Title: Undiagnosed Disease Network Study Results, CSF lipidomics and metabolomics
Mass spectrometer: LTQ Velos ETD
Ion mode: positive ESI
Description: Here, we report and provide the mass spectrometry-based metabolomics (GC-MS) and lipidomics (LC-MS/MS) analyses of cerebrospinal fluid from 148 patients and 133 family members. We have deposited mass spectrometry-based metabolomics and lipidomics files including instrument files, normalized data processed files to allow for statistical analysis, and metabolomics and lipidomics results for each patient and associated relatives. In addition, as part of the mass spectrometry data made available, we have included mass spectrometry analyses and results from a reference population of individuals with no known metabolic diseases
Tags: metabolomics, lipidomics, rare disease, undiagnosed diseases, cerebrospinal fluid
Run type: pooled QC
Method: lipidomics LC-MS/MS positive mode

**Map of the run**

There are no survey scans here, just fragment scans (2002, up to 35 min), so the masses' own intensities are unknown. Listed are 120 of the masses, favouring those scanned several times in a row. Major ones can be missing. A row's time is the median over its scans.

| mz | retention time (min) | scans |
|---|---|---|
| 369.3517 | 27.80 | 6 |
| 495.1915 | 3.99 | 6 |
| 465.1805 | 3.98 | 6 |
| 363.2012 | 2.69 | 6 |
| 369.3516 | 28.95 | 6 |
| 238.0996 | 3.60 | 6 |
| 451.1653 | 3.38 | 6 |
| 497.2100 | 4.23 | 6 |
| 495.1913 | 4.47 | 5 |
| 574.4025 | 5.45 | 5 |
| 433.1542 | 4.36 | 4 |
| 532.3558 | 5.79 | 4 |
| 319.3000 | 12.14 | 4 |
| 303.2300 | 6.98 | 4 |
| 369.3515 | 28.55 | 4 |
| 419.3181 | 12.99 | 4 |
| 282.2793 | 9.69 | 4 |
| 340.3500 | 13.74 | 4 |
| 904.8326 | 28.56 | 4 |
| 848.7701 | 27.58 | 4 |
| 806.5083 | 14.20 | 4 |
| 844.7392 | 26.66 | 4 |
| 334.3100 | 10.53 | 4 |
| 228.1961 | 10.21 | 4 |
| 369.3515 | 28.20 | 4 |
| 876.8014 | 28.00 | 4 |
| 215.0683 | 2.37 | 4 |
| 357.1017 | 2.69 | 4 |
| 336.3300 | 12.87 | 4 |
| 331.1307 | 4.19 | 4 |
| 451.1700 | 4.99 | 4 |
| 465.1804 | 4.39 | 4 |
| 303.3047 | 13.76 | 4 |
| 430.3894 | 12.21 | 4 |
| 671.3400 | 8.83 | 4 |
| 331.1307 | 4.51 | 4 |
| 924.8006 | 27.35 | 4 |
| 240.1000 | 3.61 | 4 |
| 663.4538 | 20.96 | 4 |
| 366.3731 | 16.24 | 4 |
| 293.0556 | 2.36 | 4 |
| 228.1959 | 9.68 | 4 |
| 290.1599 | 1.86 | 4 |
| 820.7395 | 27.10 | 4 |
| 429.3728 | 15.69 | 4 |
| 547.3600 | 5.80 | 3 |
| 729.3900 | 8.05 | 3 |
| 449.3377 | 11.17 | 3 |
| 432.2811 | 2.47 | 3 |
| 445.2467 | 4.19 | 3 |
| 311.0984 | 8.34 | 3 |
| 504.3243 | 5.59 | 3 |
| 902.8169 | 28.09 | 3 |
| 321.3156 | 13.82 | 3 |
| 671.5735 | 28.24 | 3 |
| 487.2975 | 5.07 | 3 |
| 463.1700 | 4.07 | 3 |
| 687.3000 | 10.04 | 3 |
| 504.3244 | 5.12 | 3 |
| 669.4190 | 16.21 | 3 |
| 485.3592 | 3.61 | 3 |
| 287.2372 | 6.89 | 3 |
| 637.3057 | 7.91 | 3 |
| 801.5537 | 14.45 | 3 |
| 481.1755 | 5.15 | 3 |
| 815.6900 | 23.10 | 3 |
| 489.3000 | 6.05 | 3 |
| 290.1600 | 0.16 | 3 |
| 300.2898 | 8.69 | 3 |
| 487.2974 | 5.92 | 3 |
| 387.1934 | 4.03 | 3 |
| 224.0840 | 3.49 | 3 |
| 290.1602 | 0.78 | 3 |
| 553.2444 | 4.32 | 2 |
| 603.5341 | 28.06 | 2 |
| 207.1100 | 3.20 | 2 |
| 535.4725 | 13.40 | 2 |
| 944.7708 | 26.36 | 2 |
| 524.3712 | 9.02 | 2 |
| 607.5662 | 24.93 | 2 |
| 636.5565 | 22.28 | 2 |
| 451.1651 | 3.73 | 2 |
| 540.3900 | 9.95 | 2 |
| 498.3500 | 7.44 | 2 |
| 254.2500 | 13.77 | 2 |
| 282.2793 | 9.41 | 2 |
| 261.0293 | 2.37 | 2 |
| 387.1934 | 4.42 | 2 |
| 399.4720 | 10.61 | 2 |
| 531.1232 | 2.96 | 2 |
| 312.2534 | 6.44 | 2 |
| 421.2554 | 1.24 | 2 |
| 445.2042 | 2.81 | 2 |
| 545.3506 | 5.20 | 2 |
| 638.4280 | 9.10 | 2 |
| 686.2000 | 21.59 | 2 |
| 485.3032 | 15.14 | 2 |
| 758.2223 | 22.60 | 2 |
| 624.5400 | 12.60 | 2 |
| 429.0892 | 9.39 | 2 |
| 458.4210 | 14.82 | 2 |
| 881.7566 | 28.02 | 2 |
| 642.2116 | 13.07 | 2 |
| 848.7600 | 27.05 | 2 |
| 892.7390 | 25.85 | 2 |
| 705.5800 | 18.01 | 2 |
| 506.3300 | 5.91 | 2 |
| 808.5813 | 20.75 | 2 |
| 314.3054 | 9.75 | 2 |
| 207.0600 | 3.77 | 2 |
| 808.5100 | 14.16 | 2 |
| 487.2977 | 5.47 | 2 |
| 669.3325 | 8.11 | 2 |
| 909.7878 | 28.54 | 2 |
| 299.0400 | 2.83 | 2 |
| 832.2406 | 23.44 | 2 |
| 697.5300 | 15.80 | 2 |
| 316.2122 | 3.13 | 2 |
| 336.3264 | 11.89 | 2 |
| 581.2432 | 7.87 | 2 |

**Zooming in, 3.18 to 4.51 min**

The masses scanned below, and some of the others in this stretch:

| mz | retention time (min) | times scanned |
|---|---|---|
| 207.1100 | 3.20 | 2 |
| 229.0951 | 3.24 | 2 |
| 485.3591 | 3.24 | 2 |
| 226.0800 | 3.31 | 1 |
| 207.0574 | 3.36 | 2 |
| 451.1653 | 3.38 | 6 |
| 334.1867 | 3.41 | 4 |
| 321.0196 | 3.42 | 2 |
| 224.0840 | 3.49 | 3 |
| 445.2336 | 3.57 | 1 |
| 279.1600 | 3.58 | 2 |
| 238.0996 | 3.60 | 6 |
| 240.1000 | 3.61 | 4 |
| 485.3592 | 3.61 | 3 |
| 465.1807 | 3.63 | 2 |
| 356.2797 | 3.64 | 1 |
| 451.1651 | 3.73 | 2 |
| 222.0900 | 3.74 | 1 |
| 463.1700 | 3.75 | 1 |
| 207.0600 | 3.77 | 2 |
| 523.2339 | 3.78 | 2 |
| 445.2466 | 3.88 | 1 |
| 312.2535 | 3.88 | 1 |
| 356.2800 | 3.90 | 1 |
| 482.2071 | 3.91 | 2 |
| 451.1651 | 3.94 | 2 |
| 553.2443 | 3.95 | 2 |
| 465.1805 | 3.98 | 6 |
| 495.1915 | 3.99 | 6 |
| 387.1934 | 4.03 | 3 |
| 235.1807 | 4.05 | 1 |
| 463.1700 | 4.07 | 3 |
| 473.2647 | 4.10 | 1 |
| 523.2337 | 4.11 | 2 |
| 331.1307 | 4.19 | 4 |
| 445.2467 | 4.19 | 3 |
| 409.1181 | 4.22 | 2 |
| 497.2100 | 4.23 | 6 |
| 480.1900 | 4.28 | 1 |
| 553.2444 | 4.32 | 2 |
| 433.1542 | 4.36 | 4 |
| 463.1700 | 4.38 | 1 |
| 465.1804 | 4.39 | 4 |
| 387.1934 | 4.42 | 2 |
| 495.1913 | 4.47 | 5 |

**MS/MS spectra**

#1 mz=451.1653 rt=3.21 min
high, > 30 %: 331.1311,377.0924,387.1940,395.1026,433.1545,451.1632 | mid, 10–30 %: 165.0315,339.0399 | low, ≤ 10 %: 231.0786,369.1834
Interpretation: Neutral losses: H2O to 433.1545, C4H8 to 395.1026. Formula candidates: C19H33O8P2+ 0.41. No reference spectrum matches.

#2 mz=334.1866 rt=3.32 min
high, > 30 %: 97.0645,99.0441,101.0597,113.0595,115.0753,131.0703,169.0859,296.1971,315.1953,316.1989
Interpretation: Ion formula probably C15H28NO7+. The call may need more than this one scan. (p = 0.78).
Assigned peaks: 97.0645 C6H9O+; 99.0441 C5H7O2+; 101.0597 C5H9O2+; 113.0595 C6H9O2+; 115.0753 C6H11O2+; 131.0703 C6H11O3+; 169.0859 C9H13O3+

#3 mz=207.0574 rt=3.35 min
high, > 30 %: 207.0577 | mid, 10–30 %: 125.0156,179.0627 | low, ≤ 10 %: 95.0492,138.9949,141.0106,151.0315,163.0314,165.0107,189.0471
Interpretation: Ion formula C12H12ClO+; adduct and structure open. (p = 0.99).
Candidates, with the chance of each: 2-(2-chlorophenyl)-2-hydroxycyclohexan-1-one, O=C1CCCCC1(O)c1ccccc1Cl as [M+H-H2O]+ 0.22; 2-(4-chlorophenyl)cyclohex-2-en-1-one, O=C1CCCC=C1c1ccc(Cl)cc1 as [M+H]+ 0.04; 2-[(2-chlorophenyl)methylidene]cyclopentan-1-one, O=C1CCCC1=Cc1ccccc1Cl as [M+H]+ 0.04; none of these 0.70
Assigned peaks: 95.0492 C6H7O+; 125.0156 C7H6Cl+ (loss of C5H6O); 138.9949 C7H4ClO+ (loss of C5H8); 141.0106 C7H6ClO+ (loss of C5H6); 151.0315 C9H8Cl+ (loss of C3H4O); 163.0314 C10H8Cl+ (loss of C2H4O); 165.0107 C9H6ClO+ (loss of C3H6); 179.0627 C11H12Cl+ (loss of CO); 189.0471 C12H10Cl+ (loss of H2O); 207.0577 precursor

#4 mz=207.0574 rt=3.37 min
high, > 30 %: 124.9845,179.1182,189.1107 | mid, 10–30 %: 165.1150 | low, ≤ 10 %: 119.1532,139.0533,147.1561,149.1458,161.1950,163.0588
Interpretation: Ion formula C12H12ClO+; adduct and structure open. A better scan would help confirm this. Some main peaks are unassigned, so the spectrum may be mixed.

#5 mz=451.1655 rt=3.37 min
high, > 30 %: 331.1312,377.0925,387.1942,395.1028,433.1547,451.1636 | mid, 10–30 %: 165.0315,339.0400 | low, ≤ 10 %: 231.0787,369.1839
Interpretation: Neutral losses: H2O to 433.1547, C4H8 to 395.1028. Formula candidates: C19H33O8P2+ 0.21. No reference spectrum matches.

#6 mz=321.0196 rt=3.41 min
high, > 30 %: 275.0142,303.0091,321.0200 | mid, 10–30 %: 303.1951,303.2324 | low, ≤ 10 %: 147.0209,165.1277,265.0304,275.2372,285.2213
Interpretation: Neutral losses: H2O to 303.0091, CH2O2 to 275.0142. Formula candidates: C15H11Cl2N2O2+ 0.55. The first would be C15H10Cl2N2O2 as [M+H]+. If C15H11Cl2N2O2+: assigned ions: 303.0091 C15H9Cl2N2O+, 275.0142 C14H9Cl2N2+, 265.0304 C13H11Cl2N2+. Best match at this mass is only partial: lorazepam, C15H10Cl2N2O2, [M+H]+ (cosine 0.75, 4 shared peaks).

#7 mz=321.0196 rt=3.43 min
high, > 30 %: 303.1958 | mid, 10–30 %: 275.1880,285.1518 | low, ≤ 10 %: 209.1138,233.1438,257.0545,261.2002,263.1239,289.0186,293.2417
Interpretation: Ion formula C15H11Cl2N2O2+; adduct and structure open. A better scan would help confirm this. Some main peaks are unassigned, so the spectrum may be mixed.

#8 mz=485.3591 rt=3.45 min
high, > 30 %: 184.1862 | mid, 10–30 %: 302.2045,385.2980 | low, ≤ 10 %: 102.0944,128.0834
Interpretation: Ion formula probably C26H49N2O6+. A better scan would help confirm this. Some main peaks are unassigned, so the spectrum may be mixed.

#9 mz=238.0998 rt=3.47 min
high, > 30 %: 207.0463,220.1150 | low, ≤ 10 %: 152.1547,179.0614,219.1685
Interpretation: Ion formula C13H17ClNO+; adduct and structure open. A better scan would help confirm this. Some main peaks are unassigned, so the spectrum may be mixed.

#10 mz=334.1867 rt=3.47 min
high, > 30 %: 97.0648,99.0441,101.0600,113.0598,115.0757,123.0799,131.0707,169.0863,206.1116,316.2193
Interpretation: C15H28NO7+; most likely C15H24O7 as [M+NH4]+. No structure assigned. A better scan would help confirm this. (p = 0.72).
Assigned peaks: 97.0648 C6H9O+; 99.0441 C5H7O2+; 101.0600 C5H9O2+; 113.0598 C6H9O2+; 115.0757 C6H11O2+; 123.0799 C8H11O+; 131.0707 C6H11O3+; 169.0863 C9H13O3+

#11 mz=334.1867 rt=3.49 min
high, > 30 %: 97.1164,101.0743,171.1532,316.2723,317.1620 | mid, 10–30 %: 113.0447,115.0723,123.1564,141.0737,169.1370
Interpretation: Ion formula probably C15H28NO7+. A better scan would help confirm this. Some main peaks are unassigned, so the spectrum may be mixed.

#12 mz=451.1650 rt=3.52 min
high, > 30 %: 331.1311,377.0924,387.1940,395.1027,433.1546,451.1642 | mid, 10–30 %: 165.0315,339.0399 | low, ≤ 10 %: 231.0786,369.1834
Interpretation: Neutral losses: H2O to 433.1546, C4H8 to 395.1027. Formula candidates: C19H33O8P2+ 0.56. The first would be C19H32O8P2 as [M+H]+. If C19H33O8P2+: assigned product ions: 433.1546 C19H31O7P2+, 395.1027 C15H25O8P2+, 377.0924 C15H23O7P2+, 369.1834 C19H30O5P+, 339.0399 C11H17O8P2+, 231.0786 C10H16O4P+, 165.0315 C5H10O4P+. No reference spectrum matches.

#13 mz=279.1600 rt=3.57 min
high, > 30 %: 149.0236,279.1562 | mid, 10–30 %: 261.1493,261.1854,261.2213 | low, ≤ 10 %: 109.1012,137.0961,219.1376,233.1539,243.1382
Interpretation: C16H23O4+; most likely C16H22O4 as [M+H]+. No structure assigned. (p = 0.83).
Candidates for C16H22O4 [M+H]+, with the chance of each: Dibutyl phthalate, CCCCOC(=O)c1ccccc1C(=O)OCCCC 0.20; Octyl hydrogen phthalate, CCCCCCCCOC(=O)c1ccccc1C(=O)O 0.04; none of these 0.76
Assigned peaks: 109.1012 C8H13+; 137.0961 C9H13O+; 149.0236 C8H5O3+; 219.1376 C14H19O2+ (loss of C2H4O2); 233.1539 C15H21O2+ (loss of CH2O2); 243.1382 C16H19O2+ (loss of 2 H2O); 261.1493 C16H21O3+ (loss of H2O)

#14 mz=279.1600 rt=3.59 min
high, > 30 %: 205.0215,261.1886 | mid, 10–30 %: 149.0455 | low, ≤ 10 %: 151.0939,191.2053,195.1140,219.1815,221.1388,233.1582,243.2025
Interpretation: Ion formula C16H23O4+; adduct and structure open. A better scan would help confirm this. Some main peaks are unassigned, so the spectrum may be mixed.

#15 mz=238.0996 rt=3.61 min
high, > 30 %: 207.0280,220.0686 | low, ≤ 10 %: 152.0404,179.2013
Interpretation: Ion formula C13H17ClNO+; adduct and structure open. A better scan would help confirm this. Some main peaks are unassigned, so the spectrum may be mixed.

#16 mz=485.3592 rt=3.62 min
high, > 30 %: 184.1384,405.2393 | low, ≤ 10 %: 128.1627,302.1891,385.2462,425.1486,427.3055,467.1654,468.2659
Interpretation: Ion formula probably C26H49N2O6+. A better scan would help confirm this. Some main peaks are unassigned, so the spectrum may be mixed.

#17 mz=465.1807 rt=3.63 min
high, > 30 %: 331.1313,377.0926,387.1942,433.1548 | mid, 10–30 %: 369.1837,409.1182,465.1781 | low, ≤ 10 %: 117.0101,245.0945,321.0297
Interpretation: Neutral losses: CH4O to 433.1548, C4H8 to 409.1182. Formula candidates: C20H35O8P2+ 0.59. The first would be C20H34O8P2 as [M+H]+. If C20H35O8P2+: assigned ions: 433.1548 C19H31O7P2+, 409.1182 C16H27O8P2+, 377.0926 C15H23O7P2+, 369.1837 C19H30O5P+, 321.0297 C11H15O7P2+, 245.0945 C11H18O4P+. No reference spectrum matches.

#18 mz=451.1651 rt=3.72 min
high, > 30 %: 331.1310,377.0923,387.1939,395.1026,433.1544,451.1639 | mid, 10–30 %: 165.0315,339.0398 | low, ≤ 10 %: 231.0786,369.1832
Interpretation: Neutral losses: H2O to 433.1544, C4H8 to 395.1026. Formula candidates: C19H33O8P2+ 0.58. The first would be C19H32O8P2 as [M+H]+. If C19H33O8P2+: fragments: 433.1544 C19H31O7P2+, 395.1026 C15H25O8P2+, 377.0923 C15H23O7P2+, 369.1832 C19H30O5P+, 339.0398 C11H17O8P2+, 231.0786 C10H16O4P+, 165.0315 C5H10O4P+. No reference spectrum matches.

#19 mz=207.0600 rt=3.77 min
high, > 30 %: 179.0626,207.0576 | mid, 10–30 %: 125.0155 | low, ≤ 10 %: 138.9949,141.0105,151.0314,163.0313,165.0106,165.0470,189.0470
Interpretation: Ion formula C12H12ClO+; adduct and structure open. (p = 0.92).
Assigned peaks: 125.0155 C7H6Cl+ (loss of C5H6O); 138.9949 C7H4ClO+ (loss of C5H8); 141.0105 C7H6ClO+ (loss of C5H6); 163.0313 C10H8Cl+ (loss of C2H4O); 165.0106 C9H6ClO+ (loss of C3H6); 179.0626 C11H12Cl+ (loss of CO); 189.0470 C12H10Cl+ (loss of H2O); 207.0576 precursor

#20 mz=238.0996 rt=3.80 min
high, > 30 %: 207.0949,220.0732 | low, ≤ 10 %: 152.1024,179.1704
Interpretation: Ion formula C13H17ClNO+; adduct and structure open. A better scan would help confirm this. Some main peaks are unassigned, so the spectrum may be mixed.

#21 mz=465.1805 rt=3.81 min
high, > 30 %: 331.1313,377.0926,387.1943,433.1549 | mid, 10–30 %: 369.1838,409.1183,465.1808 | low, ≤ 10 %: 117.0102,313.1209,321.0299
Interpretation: Neutral losses: CH4O to 433.1549, C4H8 to 409.1183. Formula candidates: C20H35O8P2+ 0.63. The first would be C20H34O8P2 as [M+H]+. If C20H35O8P2+: fragment formulas: 433.1549 C19H31O7P2+, 409.1183 C16H27O8P2+, 377.0926 C15H23O7P2+, 369.1838 C19H30O5P+, 321.0299 C11H15O7P2+, 313.1209 C15H22O5P+. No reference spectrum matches.

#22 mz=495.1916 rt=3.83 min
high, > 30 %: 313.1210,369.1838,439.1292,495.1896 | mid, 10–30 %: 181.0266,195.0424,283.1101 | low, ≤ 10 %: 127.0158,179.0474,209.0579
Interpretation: Neutral losses: C4H8 to 439.1292. Formula candidates: C21H37O9P2+ 0.64. The first would be C21H36O9P2 as [M+H]+. If C21H37O9P2+: peaks explained: 439.1292 C17H29O9P2+, 369.1838 C19H30O5P+, 313.1210 C15H22O5P+, 283.1101 C14H20O4P+, 209.0579 C7H14O5P+, 195.0424 C6H12O5P+, 181.0266 C5H10O5P+, 179.0474 C6H12O4P+, 127.0158 C2H8O4P+. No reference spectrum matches.

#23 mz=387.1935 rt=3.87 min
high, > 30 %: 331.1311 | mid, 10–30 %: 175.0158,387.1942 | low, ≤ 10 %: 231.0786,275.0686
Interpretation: Neutral losses: C4H8 to 331.1311. Formula candidates: C19H32O6P+ 0.46. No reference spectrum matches.

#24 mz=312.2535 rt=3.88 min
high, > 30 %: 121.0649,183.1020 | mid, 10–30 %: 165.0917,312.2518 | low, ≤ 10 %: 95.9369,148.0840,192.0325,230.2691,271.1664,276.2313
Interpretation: Tentatively NP-40, CC(C)(C)CC(C)(C)c1ccc(OCCOCCO)cc1 or a related isomer (C18H30O3, [M+NH4]+). (p = 0.51).
Candidates for C18H30O3 [M+NH4]+, with the chance of each: NP-40, CC(C)(C)CC(C)(C)c1ccc(OCCOCCO)cc1 0.43; none of these 0.57
Assigned peaks: 121.0649 C8H9O+; 165.0917 C10H13O2+; 183.1020 C10H15O3+; 312.2518 precursor

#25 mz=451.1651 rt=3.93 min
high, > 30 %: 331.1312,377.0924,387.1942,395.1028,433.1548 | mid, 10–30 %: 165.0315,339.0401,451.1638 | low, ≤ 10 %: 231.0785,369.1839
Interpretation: Neutral losses: H2O to 433.1548, C4H8 to 395.1028. Formula candidates: C19H33O8P2+ 0.51. The first would be C19H32O8P2 as [M+H]+. If C19H33O8P2+: assigned ions: 433.1548 C19H31O7P2+, 395.1028 C15H25O8P2+, 377.0924 C15H23O7P2+, 369.1839 C19H30O5P+, 339.0401 C11H17O8P2+, 231.0785 C10H16O4P+, 165.0315 C5H10O4P+. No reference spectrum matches.

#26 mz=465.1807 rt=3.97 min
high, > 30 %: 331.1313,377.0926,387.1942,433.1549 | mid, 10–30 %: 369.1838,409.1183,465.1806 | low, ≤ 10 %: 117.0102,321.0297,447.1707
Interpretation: Neutral losses: CH4O to 433.1549, C4H8 to 409.1183. Formula candidates: C20H35O8P2+ 0.58. The first would be C20H34O8P2 as [M+H]+. If C20H35O8P2+: assigned ions: 447.1707 C20H33O7P2+, 433.1549 C19H31O7P2+, 409.1183 C16H27O8P2+, 377.0926 C15H23O7P2+, 369.1838 C19H30O5P+, 321.0297 C11H15O7P2+. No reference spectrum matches.

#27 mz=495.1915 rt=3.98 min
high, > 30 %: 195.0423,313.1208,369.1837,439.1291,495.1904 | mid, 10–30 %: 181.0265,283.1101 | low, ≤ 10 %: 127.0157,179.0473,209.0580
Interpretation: Neutral losses: C4H8 to 439.1291. Formula candidates: C21H37O9P2+ 0.79. The first would be C21H36O9P2 as [M+H]+. If C21H37O9P2+: peaks explained: 439.1291 C17H29O9P2+, 369.1837 C19H30O5P+, 313.1208 C15H22O5P+, 283.1101 C14H20O4P+, 209.0580 C7H14O5P+, 195.0423 C6H12O5P+, 181.0265 C5H10O5P+, 179.0473 C6H12O4P+, 127.0157 C2H8O4P+. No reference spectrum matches.

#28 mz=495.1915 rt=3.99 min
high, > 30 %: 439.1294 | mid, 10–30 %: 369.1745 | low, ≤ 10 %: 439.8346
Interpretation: Neutral losses: C4H8 to 439.1294. Formula candidates: C21H37O9P2+ 0.69. The first would be C21H36O9P2 as [M+H]+. If C21H37O9P2+: assigned product ions: 439.1294 C17H29O9P2+, 369.1745 C19H31O3P2+. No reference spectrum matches.

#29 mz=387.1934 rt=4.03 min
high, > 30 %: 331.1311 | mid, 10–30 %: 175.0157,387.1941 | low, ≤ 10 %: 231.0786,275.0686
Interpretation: Neutral losses: C4H8 to 331.1311. Formula candidates: C19H32O6P+ 0.56; C24H28NaO3+ 0.08. If C19H32O6P+: assigned ions: 331.1311 C15H24O6P+, 275.0686 C11H16O6P+, 231.0786 C10H16O4P+, 175.0157 C6H8O4P+. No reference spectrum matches.

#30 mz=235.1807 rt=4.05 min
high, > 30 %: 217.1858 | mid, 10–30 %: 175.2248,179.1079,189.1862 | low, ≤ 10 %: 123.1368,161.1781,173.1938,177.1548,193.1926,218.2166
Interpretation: Ion formula probably C14H23N2O+. A better scan would help confirm this.

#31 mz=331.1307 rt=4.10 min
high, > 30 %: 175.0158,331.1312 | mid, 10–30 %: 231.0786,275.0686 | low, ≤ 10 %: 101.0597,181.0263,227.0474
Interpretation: Ion formula probably C15H24O6P+. (p = 0.50).
Candidates for C15H23O6P [M+H]+, with the chance of each: CCCCOP(=O)(OCC1(CO)COC1)Oc1ccccc1 (in silico) 0.15; none of these 0.85
Assigned peaks: 101.0597 C5H9O2+; 175.0158 C6H8O4P+; 227.0474 C10H12O4P+; 231.0786 C10H16O4P+; 275.0686 C11H16O6P+ (loss of C4H8); 331.1312 precursor

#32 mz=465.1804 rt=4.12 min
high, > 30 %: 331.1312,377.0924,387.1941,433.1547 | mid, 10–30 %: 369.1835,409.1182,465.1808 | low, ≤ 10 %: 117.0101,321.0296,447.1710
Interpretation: Neutral losses: CH4O to 433.1547, C4H8 to 409.1182. Formula candidates: C20H35O8P2+ 0.66. The first would be C20H34O8P2 as [M+H]+. If C20H35O8P2+: assigned product ions: 447.1710 C20H33O7P2+, 433.1547 C19H31O7P2+, 409.1182 C16H27O8P2+, 377.0924 C15H23O7P2+, 369.1835 C19H30O5P+, 321.0296 C11H15O7P2+. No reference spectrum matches.

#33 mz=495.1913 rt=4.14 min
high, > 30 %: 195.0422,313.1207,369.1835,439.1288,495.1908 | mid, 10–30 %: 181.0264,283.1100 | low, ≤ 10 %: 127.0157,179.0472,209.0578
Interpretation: Neutral losses: C4H8 to 439.1288. Formula candidates: C21H37O9P2+ 0.83. The first would be C21H36O9P2 as [M+H]+. If C21H37O9P2+: fragment formulas: 439.1288 C17H29O9P2+, 369.1835 C19H30O5P+, 313.1207 C15H22O5P+, 283.1100 C14H20O4P+, 209.0578 C7H14O5P+, 195.0422 C6H12O5P+, 181.0264 C5H10O5P+, 179.0472 C6H12O4P+, 127.0157 C2H8O4P+. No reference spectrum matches.

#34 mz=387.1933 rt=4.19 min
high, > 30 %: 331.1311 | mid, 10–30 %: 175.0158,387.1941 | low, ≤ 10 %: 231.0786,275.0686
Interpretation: Neutral losses: C4H8 to 331.1311. Formula candidates: C19H32O6P+ 0.56; C24H28NaO3+ 0.08. If C19H32O6P+: fragment formulas: 331.1311 C15H24O6P+, 275.0686 C11H16O6P+, 231.0786 C10H16O4P+, 175.0158 C6H8O4P+. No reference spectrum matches.

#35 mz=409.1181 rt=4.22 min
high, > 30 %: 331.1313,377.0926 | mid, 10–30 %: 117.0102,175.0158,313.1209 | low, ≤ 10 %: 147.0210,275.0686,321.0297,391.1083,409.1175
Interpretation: Likely metal adduct ion. (p = 0.80)

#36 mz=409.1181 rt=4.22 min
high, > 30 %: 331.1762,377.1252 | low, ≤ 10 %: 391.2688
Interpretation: Likely metal adduct ion. A better scan would help confirm this. (p = 0.79)

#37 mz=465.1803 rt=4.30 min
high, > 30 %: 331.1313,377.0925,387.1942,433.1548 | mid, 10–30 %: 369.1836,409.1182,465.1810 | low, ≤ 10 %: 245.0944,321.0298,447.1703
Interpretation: Neutral losses: CH4O to 433.1548, C4H8 to 409.1182. Formula candidates: C20H35O8P2+ 0.67. The first would be C20H34O8P2 as [M+H]+. If C20H35O8P2+: assigned ions: 447.1703 C20H33O7P2+, 433.1548 C19H31O7P2+, 409.1182 C16H27O8P2+, 377.0925 C15H23O7P2+, 369.1836 C19H30O5P+, 321.0298 C11H15O7P2+, 245.0944 C11H18O4P+. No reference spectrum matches.

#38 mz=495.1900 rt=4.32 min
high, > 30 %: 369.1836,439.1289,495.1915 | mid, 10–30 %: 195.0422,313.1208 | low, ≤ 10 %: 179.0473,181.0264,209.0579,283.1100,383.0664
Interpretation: Neutral losses: C4H8 to 439.1289. Formula candidates: C21H37O9P2+ 0.75. The first would be C21H36O9P2 as [M+H]+. If C21H37O9P2+: fragments: 439.1289 C17H29O9P2+, 383.0664 C13H21O9P2+, 369.1836 C19H30O5P+, 313.1208 C15H22O5P+, 283.1100 C14H20O4P+, 209.0579 C7H14O5P+, 195.0422 C6H12O5P+, 181.0264 C5H10O5P+, 179.0473 C6H12O4P+. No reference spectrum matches.

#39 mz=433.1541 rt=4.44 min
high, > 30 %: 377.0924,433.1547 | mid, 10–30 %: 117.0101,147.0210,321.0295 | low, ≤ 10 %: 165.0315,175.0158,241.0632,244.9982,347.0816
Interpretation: Ion formula probably C19H31O7P2+. (p = 0.54).
Candidates for C19H30O7P2 [M+H]+, with the chance of each: CC(C)(C)c1ccc(OP2(=O)OCC3(COP(=O)(O)C3)CO2)c(C(C)(C)C)c1 (in silico) 0.16; none of these 0.84
Assigned peaks: 147.0210 C5H8O3P+; 165.0315 C5H10O4P+; 175.0158 C6H8O4P+; 321.0295 C11H15O7P2+; 347.0816 C14H21O6P2+ (loss of C5H10O); 377.0924 C15H23O7P2+ (loss of C4H8); 433.1547 precursor

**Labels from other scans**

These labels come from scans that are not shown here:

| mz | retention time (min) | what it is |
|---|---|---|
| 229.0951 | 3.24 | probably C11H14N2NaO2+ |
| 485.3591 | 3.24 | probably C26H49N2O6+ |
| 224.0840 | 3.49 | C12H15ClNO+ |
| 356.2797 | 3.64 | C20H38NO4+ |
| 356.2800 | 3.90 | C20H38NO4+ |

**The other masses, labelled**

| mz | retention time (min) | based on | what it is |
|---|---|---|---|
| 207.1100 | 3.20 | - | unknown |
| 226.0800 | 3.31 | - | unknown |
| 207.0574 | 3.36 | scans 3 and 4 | C12H12ClO+ |
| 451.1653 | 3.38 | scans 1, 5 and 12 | unknown |
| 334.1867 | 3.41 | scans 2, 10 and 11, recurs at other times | probably C15H24O7 [M+NH4]+ (perhaps background, or a peak's tail) |
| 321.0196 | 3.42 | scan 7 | probably C15H11Cl2N2O2+ (the spectrum may be mixed) |
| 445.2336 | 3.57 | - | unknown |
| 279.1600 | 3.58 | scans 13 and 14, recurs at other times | probably C16H22O4 [M+H]+ (perhaps background, or a peak's tail) |
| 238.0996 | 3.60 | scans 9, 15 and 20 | probably C13H17ClNO+ (the spectrum may be mixed) |
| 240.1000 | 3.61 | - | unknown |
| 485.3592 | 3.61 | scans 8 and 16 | tentatively C26H49N2O6+ (the spectrum may be mixed) |
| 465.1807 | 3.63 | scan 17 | unknown |
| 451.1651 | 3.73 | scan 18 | unknown |
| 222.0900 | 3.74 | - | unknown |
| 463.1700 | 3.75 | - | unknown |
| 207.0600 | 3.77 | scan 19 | C12H12ClO+ |
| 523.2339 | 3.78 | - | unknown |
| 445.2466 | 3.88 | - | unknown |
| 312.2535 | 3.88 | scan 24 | tentatively NP-40 or an isomer, C18H30O3 [M+NH4]+, usually a lab contaminant |
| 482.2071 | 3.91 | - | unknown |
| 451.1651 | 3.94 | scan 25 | unknown |
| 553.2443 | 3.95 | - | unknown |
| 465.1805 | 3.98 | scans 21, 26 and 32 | unknown |
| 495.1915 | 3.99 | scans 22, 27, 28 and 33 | unknown |
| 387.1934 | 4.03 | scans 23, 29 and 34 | unknown |
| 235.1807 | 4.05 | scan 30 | tentatively C14H23N2O+ |
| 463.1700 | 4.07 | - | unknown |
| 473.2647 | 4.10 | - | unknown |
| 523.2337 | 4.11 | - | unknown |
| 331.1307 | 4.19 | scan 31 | tentatively C15H24O6P+ |
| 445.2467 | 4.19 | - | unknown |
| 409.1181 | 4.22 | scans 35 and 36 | probably a metal adduct ion |
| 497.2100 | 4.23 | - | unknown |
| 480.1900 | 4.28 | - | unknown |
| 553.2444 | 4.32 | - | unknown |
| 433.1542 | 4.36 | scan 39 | tentatively C19H31O7P2+ |
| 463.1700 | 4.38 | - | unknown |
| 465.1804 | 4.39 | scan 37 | unknown |
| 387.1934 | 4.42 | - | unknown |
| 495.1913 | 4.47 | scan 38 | unknown |